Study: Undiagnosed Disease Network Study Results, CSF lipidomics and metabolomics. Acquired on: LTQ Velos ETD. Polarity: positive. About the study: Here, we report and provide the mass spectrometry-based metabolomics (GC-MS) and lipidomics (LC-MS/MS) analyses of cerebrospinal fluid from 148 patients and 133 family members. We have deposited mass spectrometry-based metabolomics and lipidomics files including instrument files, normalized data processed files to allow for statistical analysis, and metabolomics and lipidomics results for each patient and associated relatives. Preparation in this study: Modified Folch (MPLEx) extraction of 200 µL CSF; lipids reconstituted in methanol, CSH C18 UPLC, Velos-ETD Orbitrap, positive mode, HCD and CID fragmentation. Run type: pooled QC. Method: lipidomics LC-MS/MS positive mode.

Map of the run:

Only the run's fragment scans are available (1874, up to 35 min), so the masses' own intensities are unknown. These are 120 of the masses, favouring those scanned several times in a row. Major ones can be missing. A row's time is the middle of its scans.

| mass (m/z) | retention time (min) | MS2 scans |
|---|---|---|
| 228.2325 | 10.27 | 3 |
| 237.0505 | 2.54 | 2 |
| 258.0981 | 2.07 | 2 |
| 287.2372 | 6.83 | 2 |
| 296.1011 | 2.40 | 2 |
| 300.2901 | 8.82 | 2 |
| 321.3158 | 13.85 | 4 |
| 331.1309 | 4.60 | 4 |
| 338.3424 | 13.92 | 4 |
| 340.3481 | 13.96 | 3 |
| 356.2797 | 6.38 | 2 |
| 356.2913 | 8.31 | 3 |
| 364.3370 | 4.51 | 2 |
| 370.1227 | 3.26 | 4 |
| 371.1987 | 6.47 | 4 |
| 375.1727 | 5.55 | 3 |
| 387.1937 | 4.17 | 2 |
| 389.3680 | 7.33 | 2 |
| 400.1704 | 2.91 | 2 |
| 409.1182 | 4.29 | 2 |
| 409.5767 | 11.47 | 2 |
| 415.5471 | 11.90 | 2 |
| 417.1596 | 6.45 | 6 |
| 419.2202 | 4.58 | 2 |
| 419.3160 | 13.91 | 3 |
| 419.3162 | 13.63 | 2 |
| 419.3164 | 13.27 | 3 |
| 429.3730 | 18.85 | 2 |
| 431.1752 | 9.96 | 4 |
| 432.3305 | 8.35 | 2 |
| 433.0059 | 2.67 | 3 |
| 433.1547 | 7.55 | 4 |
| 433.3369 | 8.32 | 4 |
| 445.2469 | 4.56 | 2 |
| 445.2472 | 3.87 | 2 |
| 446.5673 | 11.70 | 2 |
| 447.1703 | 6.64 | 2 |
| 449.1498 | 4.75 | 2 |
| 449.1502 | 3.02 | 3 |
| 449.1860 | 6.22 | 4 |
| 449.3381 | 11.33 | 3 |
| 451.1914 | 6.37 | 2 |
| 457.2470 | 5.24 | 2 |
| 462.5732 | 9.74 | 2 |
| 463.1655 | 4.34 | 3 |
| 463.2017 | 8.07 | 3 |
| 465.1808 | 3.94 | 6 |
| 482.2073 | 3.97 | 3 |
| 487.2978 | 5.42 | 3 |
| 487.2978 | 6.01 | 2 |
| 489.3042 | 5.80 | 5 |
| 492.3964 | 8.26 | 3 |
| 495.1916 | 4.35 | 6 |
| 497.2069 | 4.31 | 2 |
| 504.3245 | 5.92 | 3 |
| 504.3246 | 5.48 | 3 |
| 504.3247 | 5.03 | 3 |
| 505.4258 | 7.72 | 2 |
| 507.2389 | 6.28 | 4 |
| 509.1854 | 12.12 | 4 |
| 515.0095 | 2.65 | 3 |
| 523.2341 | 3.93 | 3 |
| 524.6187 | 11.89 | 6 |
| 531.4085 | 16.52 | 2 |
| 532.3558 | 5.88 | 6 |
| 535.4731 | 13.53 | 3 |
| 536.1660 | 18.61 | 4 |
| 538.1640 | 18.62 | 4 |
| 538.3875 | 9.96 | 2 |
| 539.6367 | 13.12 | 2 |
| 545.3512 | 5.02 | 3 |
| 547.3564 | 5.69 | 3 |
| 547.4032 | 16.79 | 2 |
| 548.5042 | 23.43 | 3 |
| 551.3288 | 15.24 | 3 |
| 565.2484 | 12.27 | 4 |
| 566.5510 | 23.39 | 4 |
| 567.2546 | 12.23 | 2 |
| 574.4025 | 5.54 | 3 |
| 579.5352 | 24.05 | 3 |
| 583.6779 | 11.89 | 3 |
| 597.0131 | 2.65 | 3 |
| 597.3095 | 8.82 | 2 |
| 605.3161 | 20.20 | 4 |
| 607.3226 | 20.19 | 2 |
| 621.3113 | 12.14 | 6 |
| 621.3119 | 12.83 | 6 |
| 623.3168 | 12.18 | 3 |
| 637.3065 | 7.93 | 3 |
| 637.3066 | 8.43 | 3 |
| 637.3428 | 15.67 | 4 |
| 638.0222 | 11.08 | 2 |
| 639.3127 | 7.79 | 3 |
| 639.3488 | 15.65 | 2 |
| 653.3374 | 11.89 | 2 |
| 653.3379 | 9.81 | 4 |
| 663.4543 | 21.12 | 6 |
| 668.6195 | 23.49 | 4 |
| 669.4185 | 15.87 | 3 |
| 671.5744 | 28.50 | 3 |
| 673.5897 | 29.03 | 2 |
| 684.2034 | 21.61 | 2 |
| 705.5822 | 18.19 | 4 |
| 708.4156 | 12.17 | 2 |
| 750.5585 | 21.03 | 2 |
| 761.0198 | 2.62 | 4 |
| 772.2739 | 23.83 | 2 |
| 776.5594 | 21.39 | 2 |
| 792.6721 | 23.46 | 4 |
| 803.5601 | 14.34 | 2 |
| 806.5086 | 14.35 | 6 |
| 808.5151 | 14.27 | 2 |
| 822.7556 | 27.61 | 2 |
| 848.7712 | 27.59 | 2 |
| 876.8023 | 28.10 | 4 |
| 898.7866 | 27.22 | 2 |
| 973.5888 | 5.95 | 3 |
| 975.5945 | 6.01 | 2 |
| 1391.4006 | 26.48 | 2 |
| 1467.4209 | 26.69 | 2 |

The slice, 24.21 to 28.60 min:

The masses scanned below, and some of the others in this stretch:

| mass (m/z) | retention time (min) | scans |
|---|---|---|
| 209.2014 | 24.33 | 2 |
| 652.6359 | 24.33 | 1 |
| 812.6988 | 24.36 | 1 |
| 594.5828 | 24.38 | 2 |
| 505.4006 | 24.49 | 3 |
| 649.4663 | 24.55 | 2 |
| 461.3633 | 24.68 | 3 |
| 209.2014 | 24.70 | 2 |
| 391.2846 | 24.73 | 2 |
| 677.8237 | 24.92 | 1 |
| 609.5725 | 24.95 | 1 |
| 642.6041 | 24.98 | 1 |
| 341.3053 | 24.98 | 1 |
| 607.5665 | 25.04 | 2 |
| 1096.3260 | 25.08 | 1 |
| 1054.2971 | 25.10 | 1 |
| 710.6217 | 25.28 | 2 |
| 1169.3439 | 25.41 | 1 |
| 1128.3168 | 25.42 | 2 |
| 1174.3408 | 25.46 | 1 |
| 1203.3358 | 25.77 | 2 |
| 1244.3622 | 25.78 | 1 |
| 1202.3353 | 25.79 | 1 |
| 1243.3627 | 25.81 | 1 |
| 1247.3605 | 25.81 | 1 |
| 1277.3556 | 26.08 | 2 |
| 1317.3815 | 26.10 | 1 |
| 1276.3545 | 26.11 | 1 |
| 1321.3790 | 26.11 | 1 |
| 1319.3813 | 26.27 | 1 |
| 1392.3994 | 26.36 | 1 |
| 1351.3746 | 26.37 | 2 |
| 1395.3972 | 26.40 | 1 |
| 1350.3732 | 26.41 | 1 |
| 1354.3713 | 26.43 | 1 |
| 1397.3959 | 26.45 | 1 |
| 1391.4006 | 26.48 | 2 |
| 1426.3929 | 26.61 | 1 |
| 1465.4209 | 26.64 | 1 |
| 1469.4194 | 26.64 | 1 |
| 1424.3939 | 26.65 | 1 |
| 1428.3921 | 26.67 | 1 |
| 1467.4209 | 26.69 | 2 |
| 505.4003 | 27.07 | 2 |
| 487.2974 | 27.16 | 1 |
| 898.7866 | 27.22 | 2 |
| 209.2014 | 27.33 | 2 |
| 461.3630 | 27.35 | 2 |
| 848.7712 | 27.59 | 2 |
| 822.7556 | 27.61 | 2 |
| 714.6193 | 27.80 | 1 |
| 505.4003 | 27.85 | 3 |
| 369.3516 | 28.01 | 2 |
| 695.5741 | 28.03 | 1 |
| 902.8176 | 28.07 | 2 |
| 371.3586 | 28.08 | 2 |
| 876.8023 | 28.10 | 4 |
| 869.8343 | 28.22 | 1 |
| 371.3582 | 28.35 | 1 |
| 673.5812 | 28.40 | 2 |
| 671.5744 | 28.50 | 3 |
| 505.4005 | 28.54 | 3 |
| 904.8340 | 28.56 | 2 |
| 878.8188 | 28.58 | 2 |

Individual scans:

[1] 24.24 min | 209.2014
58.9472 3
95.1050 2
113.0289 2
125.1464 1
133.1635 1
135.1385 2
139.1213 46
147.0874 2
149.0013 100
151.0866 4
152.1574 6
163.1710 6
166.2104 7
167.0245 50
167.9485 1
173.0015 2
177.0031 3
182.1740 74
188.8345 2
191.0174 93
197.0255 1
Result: The ion is C13H25N2+. This scan alone may not settle the call. Much of the strong signal is not assigned to this ion.

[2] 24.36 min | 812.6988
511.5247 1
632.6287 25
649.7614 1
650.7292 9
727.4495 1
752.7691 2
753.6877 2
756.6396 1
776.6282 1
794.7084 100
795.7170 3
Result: Tentative composition C48H94NO8+. This scan alone may not settle the call. Much of the strong signal is not assigned to this ion.

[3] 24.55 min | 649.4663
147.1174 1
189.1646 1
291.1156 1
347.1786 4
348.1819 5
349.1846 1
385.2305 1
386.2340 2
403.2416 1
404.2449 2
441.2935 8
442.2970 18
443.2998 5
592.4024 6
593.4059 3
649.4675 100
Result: Tentative composition C42H64O3P+. The selected precursor is its M+2 isotope peak.

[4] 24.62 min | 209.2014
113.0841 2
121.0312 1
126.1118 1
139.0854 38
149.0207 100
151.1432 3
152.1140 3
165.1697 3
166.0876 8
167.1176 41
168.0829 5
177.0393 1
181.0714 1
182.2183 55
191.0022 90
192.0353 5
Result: The ion is C13H25N2+. This scan alone may not settle the call. Much of the strong signal is not assigned to this ion.

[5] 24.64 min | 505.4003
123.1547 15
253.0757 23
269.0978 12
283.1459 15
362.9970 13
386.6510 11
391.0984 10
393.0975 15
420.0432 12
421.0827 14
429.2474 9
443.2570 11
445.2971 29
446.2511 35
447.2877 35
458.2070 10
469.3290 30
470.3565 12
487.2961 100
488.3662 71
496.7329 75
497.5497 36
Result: Tentative composition C30H53N2O4+.

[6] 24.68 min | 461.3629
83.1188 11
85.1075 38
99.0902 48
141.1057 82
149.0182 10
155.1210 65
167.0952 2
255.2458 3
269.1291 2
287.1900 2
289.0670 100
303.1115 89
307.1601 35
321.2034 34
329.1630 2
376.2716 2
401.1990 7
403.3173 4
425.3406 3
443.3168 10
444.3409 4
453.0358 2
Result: The ion is C29H49O4+. This scan alone may not settle the call. Much of the strong signal is not assigned to this ion.

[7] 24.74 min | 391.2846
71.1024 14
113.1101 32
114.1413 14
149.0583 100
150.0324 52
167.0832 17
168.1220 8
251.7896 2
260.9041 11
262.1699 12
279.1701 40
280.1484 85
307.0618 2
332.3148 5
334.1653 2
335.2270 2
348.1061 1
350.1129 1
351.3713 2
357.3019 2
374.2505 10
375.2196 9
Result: Tentative composition C24H39O4+. This scan alone may not settle the call. Much of the strong signal is not assigned to this ion.

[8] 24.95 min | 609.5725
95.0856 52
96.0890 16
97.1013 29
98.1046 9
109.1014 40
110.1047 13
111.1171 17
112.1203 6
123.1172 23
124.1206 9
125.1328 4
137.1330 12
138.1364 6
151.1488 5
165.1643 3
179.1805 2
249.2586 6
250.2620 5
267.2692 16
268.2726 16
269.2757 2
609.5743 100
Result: Tentative composition C39H75O4+. The selected precursor is its M+2 isotope peak.

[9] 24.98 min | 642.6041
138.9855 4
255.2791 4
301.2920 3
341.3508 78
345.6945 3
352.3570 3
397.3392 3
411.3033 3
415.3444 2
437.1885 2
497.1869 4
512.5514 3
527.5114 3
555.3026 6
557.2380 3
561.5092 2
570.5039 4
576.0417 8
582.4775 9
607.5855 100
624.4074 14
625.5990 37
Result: Tentative composition C39H80NO5+.

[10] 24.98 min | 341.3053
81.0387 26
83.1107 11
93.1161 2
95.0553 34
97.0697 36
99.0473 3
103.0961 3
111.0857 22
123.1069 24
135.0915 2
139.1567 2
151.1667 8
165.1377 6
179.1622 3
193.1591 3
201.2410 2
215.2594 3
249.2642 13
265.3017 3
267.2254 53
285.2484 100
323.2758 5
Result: Tentative composition C21H41O3+. This scan alone may not settle the call.

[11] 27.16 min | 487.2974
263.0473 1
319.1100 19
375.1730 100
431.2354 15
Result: Tentatively CC(C)(C)c1cc2c(c(C(C)(C)C)c1)OP(=O)(O)Oc1c(cc(C(C)(C)C)cc1C(C)(C)C)C2 (C29H43O4P, [M+H]+). Likely class: Organic phosphoric acids and derivatives.
Peak assignments:
- m/z 319.1100 C17H20O4P+
- m/z 375.1730 C21H28O4P+
- m/z 431.2354 C25H36O4P+ (C4H8 lost)
Possible structures for C29H43O4P [M+H]+ (probability):
- CC(C)(C)c1cc2c(c(C(C)(C)C)c1)OP(=O)(O)Oc1c(cc(C(C)(C)C)cc1C(C)(C)C)C2 0.54
- CC(C)(C)c1ccc2c(C(C)(C)C)c1Cc1c(C(C)(C)C)ccc(c1C(C)(C)C)OP(=O)(O)O2 0.04
- COP1(=O)Oc2c(cc(C(C)(C)C)cc2C(C)(C)C)-c2cc(C(C)(C)C)cc(C(C)(C)C)c2O1 0.04
- CC(C)(C)c1cc2c(c(C(C)(C)C)c1)Cc1c(cc(C(C)(C)C)cc1C(C)(C)C)OP(=O)(O)O2 0.04
- other 0.34

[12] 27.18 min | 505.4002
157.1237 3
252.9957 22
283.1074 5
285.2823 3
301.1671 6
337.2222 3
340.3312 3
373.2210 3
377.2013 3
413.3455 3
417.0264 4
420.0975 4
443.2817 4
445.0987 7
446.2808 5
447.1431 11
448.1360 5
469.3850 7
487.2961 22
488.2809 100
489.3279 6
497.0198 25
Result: Tentative composition C30H53N2O4+. This scan alone may not settle the call. Much of the strong signal is not assigned to this ion.

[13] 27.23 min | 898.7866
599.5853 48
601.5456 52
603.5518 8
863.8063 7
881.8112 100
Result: Tentative composition C57H104NO6+.
Peak assignments:
- m/z 601.5456 C39H71NO3+•

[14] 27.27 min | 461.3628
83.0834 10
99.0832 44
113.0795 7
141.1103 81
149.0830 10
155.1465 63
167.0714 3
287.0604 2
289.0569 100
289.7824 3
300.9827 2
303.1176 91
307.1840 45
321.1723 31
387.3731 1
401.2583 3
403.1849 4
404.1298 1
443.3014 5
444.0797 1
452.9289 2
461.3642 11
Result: The ion is C29H49O4+. This scan alone may not settle the call. Much of the strong signal is not assigned to this ion.

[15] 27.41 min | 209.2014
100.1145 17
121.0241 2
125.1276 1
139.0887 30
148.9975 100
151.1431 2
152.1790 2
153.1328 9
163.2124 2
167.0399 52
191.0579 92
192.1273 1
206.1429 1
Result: The ion is C13H25N2+. This scan alone may not settle the call. Much of the strong signal is not assigned to this ion.

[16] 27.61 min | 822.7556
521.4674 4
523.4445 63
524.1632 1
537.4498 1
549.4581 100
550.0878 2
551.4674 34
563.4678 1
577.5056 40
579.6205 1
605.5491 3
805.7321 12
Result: Tentative composition C51H100NO6+. Much of the strong signal is not assigned to this ion.

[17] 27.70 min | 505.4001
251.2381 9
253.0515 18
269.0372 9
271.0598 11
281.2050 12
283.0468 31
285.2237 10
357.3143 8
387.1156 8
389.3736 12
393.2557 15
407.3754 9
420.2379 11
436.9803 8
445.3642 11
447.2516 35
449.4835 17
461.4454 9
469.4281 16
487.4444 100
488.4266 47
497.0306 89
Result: Tentative composition C30H53N2O4+. This scan alone may not settle the call.

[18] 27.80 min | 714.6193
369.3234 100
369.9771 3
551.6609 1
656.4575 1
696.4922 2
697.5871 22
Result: Tentative composition C49H80NO2+. This scan alone may not settle the call. Much of the strong signal is not assigned to this ion.

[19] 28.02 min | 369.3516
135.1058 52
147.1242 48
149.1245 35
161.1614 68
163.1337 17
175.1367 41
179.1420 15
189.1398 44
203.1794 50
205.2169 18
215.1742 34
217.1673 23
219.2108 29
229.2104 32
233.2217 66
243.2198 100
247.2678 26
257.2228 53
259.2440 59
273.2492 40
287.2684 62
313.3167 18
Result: The ion is C27H45+. This scan alone may not settle the call. Much of the strong signal is not assigned to this ion.

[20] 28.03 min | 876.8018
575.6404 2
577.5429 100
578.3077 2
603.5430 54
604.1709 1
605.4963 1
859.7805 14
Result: Tentative composition C55H106NO6+.

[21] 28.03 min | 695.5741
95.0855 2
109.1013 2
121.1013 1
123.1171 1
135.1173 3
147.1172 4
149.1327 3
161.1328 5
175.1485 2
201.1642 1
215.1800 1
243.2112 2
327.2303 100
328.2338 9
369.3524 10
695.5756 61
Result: Likely the lipid CE 20:4 (C47H76O2, [M+Na]+).
Peak assignments:
- m/z 147.1172 C11H15+
- m/z 161.1328 C12H17+
- m/z 327.2303 C20H32NaO2+
- m/z 369.3524 C27H45+
- m/z 695.5756 C47H76NaO2+ (precursor)

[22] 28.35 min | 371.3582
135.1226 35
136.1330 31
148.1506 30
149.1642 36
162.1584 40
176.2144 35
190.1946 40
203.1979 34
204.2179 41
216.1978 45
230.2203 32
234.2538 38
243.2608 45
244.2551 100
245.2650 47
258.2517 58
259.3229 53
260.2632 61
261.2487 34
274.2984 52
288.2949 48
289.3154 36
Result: Tentative composition C27H45+. The selected precursor is its M+2 isotope peak.

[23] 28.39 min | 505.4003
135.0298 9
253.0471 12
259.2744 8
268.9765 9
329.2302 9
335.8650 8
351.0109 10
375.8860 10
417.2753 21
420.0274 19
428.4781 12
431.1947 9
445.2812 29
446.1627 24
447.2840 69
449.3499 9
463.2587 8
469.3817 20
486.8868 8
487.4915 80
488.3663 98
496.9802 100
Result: Tentative composition C30H53N2O4+. This scan alone may not settle the call.

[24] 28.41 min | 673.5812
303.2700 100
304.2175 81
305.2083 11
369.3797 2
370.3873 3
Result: Likely the lipid CE 18:2 (C45H76O2, [M+Na]+). The selected precursor is its M+2 isotope peak.

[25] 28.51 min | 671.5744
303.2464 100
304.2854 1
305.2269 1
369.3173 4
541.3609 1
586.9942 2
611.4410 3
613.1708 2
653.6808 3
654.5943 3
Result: The ion is C45H76NaO2+. This scan alone may not settle the call.

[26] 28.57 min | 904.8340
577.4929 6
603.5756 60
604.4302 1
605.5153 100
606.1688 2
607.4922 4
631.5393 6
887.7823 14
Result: Ion C57H110NO6+, likely [M+NH4]+ of C57H106O6; structure open.
Peak assignments:
- m/z 605.5153 C38H69O5+

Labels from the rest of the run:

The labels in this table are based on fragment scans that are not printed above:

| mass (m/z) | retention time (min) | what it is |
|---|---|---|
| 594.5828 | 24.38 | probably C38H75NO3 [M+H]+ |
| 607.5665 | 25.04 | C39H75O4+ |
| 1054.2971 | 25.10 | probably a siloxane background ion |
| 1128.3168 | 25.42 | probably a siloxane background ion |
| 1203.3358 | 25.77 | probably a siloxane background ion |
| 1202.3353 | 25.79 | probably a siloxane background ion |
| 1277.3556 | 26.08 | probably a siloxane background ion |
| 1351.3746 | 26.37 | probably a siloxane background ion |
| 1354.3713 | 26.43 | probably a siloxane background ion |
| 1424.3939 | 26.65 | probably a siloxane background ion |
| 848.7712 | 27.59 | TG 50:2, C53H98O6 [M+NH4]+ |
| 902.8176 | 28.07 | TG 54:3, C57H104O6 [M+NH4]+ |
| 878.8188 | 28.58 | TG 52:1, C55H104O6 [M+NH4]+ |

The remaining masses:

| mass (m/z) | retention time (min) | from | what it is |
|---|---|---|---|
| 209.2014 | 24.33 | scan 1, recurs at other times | probably C13H25N2+ (the spectrum may be mixed) (perhaps background, or a peak's tail) |
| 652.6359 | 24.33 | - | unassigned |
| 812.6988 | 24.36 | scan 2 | tentatively C48H94NO8+ (the spectrum may be mixed) |
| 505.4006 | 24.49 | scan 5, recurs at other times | tentatively C30H53N2O4+ (perhaps background, or a peak's tail) |
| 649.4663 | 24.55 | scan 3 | perhaps an isotope peak of C42H64O3P+ |
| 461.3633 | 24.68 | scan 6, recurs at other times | probably C29H49O4+ (the spectrum may be mixed) (perhaps background, or a peak's tail) |
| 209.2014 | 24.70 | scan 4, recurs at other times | probably C13H25N2+ (the spectrum may be mixed) (perhaps background, or a peak's tail) |
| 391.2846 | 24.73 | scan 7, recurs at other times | tentatively C24H39O4+ (the spectrum may be mixed) (perhaps background, or a peak's tail) |
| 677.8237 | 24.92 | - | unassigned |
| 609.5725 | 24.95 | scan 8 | perhaps an isotope peak of C39H75O4+ |
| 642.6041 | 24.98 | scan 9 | tentatively C39H80NO5+ |
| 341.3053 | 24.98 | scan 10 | tentatively C21H41O3+ |
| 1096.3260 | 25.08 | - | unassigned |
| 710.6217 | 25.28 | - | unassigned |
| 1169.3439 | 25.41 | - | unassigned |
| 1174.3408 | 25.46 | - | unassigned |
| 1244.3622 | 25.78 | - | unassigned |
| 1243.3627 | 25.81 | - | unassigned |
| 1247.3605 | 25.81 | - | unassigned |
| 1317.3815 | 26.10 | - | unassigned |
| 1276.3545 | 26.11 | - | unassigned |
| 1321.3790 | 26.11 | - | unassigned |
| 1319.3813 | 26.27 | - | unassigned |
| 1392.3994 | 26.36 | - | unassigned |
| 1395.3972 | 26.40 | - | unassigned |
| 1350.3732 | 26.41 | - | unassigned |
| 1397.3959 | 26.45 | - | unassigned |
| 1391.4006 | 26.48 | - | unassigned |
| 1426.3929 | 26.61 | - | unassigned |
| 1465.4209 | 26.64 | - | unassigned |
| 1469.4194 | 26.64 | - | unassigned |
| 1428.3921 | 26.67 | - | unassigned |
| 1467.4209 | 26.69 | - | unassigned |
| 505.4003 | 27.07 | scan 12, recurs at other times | tentatively C30H53N2O4+ (the spectrum may be mixed) (perhaps background, or a peak's tail) |
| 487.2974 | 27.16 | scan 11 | tentatively CC(C)(C)c1cc2c(c(C(C)(C)C)c1)OP(=O)(O)Oc1c(cc(C(C)(C)C)cc1C(C)(C)C)C2, C29H43O4P [M+H]+, usually a lab contaminant |
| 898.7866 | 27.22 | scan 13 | tentatively C57H104NO6+ |
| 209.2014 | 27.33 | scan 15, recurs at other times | probably C13H25N2+ (the spectrum may be mixed) (perhaps background, or a peak's tail) |
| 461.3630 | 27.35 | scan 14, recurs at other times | probably C29H49O4+ (the spectrum may be mixed) (perhaps background, or a peak's tail) |
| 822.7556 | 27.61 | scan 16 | tentatively C51H100NO6+ (the spectrum may be mixed) |
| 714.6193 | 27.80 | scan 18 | tentatively C49H80NO2+ (the spectrum may be mixed) |
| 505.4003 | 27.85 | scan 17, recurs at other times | tentatively C30H53N2O4+ (perhaps background, or a peak's tail) |
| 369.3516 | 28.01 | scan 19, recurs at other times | probably C27H45+ (the spectrum may be mixed) (perhaps background, or a peak's tail) |
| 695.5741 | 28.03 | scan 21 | likely CE 20:4, C47H76O2 [M+Na]+ |
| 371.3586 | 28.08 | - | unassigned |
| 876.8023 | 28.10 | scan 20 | tentatively C55H106NO6+ |
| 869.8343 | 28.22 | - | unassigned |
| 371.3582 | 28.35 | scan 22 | perhaps an isotope peak of C27H45+ |
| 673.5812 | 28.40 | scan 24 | perhaps an isotope peak of C45H76NaO2+ |
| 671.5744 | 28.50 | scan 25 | probably C45H76NaO2+ |
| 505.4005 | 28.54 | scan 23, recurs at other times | tentatively C30H53N2O4+ (perhaps background, or a peak's tail) |
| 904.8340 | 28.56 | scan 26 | probably C57H106O6 [M+NH4]+ |